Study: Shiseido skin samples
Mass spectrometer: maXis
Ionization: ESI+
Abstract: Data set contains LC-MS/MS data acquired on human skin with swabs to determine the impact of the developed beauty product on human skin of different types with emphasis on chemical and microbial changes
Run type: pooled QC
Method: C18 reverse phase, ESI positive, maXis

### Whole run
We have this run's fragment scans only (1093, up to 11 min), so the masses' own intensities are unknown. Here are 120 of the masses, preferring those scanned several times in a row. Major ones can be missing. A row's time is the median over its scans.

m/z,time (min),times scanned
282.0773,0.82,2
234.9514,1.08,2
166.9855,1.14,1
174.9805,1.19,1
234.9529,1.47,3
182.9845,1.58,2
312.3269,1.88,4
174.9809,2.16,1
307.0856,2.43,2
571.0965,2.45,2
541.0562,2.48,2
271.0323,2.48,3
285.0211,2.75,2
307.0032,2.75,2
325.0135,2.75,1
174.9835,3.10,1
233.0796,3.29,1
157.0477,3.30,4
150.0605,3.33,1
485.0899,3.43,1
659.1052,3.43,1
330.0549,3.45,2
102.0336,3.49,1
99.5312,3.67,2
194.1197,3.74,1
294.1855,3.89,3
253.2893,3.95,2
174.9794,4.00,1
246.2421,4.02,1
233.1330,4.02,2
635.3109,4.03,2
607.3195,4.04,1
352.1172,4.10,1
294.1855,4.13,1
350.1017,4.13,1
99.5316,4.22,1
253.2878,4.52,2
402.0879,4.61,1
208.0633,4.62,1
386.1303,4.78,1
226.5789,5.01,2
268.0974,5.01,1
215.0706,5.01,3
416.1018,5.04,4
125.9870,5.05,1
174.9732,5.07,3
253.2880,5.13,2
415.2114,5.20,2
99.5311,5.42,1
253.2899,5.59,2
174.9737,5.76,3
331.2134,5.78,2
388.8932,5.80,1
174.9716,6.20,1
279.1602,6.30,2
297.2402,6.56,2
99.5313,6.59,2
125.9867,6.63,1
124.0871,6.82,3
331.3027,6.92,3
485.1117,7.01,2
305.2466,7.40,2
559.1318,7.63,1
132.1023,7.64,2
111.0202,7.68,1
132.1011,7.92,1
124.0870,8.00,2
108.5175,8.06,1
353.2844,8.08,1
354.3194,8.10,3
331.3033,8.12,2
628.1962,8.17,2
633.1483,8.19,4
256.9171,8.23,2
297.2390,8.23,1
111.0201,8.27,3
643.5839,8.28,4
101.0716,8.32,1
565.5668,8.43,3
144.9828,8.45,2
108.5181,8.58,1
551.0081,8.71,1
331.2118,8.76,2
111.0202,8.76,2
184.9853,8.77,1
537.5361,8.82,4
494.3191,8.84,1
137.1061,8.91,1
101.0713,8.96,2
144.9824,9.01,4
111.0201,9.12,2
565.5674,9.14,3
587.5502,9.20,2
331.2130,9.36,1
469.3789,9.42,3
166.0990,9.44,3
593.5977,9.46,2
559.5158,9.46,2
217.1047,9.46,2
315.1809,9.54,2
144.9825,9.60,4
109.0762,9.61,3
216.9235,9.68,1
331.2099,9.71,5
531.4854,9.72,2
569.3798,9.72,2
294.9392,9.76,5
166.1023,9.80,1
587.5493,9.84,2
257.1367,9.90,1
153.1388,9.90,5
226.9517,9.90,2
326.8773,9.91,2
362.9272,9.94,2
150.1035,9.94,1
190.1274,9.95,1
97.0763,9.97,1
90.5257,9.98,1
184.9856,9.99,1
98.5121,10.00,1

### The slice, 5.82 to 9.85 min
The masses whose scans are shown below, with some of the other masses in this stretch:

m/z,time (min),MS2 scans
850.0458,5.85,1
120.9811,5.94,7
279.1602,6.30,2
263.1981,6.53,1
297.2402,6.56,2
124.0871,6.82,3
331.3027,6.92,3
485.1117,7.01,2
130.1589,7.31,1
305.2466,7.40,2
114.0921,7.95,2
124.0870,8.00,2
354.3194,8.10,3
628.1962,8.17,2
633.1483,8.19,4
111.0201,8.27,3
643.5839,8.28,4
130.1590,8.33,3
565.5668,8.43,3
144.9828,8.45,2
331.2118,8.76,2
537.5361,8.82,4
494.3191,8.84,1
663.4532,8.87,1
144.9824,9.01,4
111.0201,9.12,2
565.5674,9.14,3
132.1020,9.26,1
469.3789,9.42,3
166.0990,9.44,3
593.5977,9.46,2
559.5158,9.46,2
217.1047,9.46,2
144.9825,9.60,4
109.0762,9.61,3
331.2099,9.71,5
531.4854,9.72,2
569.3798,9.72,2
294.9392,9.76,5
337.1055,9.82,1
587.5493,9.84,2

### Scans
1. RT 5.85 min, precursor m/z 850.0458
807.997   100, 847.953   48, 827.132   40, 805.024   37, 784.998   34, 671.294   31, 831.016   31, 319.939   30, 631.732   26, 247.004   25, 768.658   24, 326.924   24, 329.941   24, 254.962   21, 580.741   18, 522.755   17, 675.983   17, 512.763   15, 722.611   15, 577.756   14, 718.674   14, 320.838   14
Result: Precursor loses C3H6 to 807.997, CH3NO to 805.024. No confident formula. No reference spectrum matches.

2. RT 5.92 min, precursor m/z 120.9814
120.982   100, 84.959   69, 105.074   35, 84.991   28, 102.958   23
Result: Probably not a sample metabolite as such: calcium adduct ion, CaCH5O4+. A better scan would help confirm this.

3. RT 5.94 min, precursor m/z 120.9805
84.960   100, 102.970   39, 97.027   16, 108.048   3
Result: Probably not a sample metabolite as such: calcium adduct ion, CaCH5O4+. A better scan would help confirm this.

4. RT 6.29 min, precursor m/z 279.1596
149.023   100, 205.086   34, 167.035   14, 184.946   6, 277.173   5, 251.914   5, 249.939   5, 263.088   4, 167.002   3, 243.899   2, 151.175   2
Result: Fragments: 205.086 C12H13O3+, 167.035 C8H7O4+, 149.023 C8H5O3+. Likely formula C16H22O4 ([M+H]+, ion C16H23O4+). Likely class: Benzene and substituted derivatives.

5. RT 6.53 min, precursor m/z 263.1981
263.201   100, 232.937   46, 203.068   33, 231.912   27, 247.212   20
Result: Ion formula C15H28NaO2+; adduct and structure open. Another ion of the same compound would help confirm this.

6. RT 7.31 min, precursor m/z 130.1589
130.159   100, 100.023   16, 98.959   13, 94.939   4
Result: Ion formula probably C8H20N+.

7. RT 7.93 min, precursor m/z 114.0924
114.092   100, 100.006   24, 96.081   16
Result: Precursor loses H2O to 96.081. Ion formula probably C6H12NO+. Another ion of the same compound would help confirm this.

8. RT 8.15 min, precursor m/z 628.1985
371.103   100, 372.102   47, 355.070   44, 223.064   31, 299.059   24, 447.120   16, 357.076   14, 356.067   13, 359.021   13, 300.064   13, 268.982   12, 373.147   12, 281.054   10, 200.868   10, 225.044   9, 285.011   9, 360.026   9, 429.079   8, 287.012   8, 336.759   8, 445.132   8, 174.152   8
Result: Reads as siloxane background ion. A better scan would help confirm this.

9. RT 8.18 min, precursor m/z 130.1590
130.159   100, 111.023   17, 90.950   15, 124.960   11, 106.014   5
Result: Ion formula probably C8H20N+.

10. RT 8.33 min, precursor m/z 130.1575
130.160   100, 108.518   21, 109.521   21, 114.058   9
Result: Ion formula probably C8H20N+. A better scan would help confirm this.

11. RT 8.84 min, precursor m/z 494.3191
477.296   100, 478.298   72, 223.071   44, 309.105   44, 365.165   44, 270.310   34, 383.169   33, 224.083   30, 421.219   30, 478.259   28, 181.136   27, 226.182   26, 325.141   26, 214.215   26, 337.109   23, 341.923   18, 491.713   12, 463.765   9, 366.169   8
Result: Assigned product ions: 477.296 C24H42N2NaO6+, 365.165 C16H26N2NaO6+, 309.105 C12H18N2NaO6+, 226.182 C13H24NO2+. C24H45N3NaO6+ fits the precursor's mass; [M+Na]+ of C24H45N3O6. Structure not assigned.

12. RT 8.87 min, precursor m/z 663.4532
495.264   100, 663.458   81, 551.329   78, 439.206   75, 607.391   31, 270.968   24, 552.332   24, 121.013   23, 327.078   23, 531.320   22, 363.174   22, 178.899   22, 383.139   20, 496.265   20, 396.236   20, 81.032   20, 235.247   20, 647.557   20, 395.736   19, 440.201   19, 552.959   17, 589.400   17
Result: Assigned product ions: 551.329 C34H48O4P+, 495.264 C30H40O4P+. Ion formula C42H64O4P+; adduct and structure open.
Possible structures for C42H63O4P [M+H]+ (probability):
- Tris(2,4-di-tert-butylphenyl)phosphate, CC(C)(C)c1ccc(OP(=O)(Oc2ccc(C(C)(C)C)cc2C(C)(C)C)Oc2ccc(C(C)(C)C)cc2C(C)(C)C)c(C(C)(C)C)c1 (21%)
- CC(C)(C)c1cc(OP(=O)(Oc2ccc(C(C)(C)C)cc2C(C)(C)C)Oc2ccc(C(C)(C)C)cc2C(C)(C)C)cc(C(C)(C)C)c1 (5%)
- tris(2,6-ditert-butylphenyl) phosphate, CC(C)(C)c1cccc(C(C)(C)C)c1OP(=O)(Oc1c(C(C)(C)C)cccc1C(C)(C)C)Oc1c(C(C)(C)C)cccc1C(C)(C)C (5%)
- tris(2,5-ditert-butylphenyl) phosphate, CC(C)(C)c1ccc(C(C)(C)C)c(OP(=O)(Oc2cc(C(C)(C)C)ccc2C(C)(C)C)Oc2cc(C(C)(C)C)ccc2C(C)(C)C)c1 (4%)
- other (65%)

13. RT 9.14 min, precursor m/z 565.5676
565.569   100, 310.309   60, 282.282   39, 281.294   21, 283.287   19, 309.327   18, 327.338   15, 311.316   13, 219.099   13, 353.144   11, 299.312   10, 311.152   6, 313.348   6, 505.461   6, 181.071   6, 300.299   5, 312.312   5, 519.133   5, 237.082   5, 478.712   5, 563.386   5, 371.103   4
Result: Assigned product ions: 327.338 C20H43N2O+, 313.348 C21H45O+, 310.309 C20H40NO+, 309.327 C20H41N2+, 282.282 C18H36NO+, 281.294 C18H37N2+. Ion formula probably C36H73N2O2+.
Possible structures for C36H72N2O2 [M+H]+ (probability):
- N-[2-(hexadecanoylamino)ethyl]octadecanamide, CCCCCCCCCCCCCCCCCC(=O)NCCNC(=O)CCCCCCCCCCCCCCC (32%)
- N-[4-(hexadecanoylamino)butyl]hexadecanamide, CCCCCCCCCCCCCCCC(=O)NCCCCNC(=O)CCCCCCCCCCCCCCC (5%)
- other (63%)

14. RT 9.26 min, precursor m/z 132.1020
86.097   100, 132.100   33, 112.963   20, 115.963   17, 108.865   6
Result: Likely formula C6H13NO2 ([M+H]+, ion C6H14NO2+).
Possible structures for C6H13NO2 [M+H]+ (probability):
- Isoleucine, CCC(C)C(N)C(=O)O (27%)
- Leucine, CC(C)CC(N)C(=O)O (5%)
- other (68%)

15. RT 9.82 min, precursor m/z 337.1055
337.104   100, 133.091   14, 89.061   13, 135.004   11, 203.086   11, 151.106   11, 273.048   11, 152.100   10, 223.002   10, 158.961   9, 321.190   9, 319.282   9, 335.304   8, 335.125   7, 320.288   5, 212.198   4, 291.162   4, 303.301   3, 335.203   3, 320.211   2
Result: Low-mass fragments fit 151.106 C5H15N2O3+, 89.061 C4H9O2+. Possible markers: 89.061 (polyethylene glycol unit). No confident formula. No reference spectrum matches.

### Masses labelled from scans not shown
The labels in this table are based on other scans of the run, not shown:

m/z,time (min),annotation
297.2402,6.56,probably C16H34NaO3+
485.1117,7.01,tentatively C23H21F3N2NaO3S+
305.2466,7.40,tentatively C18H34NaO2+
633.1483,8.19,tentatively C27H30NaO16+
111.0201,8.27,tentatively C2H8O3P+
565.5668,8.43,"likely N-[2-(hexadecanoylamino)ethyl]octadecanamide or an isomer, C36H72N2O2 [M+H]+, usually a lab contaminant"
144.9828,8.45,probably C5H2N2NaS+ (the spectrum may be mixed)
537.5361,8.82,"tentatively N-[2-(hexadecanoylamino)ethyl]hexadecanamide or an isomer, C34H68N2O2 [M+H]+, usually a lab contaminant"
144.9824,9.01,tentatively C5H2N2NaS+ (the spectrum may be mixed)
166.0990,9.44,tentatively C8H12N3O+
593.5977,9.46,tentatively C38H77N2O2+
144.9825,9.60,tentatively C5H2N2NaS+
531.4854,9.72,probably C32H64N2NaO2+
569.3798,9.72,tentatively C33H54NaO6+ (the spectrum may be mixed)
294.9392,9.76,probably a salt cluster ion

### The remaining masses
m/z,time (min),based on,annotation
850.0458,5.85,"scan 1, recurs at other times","unassigned (perhaps background, or a peak's tail)"
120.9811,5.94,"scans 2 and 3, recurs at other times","probably a calcium adduct ion (perhaps background, or a peak's tail)"
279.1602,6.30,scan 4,probably C16H22O4 [M+H]+
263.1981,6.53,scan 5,probably C15H28NaO2+
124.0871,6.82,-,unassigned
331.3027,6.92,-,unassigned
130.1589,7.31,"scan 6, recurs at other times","tentatively C8H20N+ (perhaps background, or a peak's tail)"
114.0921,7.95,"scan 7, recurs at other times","tentatively C6H12NO+ (perhaps background, or a peak's tail)"
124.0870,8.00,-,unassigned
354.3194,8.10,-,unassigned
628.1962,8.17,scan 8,probably a siloxane background ion
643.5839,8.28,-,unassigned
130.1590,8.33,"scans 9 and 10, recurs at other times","tentatively C8H20N+ (perhaps background, or a peak's tail)"
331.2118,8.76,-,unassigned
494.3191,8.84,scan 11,probably C24H45N3O6 [M+Na]+
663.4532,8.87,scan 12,C42H64O4P+
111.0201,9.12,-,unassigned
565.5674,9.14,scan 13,tentatively C36H73N2O2+
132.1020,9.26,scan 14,probably C6H13NO2 [M+H]+
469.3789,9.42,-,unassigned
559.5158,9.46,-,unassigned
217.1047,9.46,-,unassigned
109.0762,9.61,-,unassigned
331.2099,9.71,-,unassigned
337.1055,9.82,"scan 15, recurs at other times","unassigned (perhaps background, or a peak's tail)"
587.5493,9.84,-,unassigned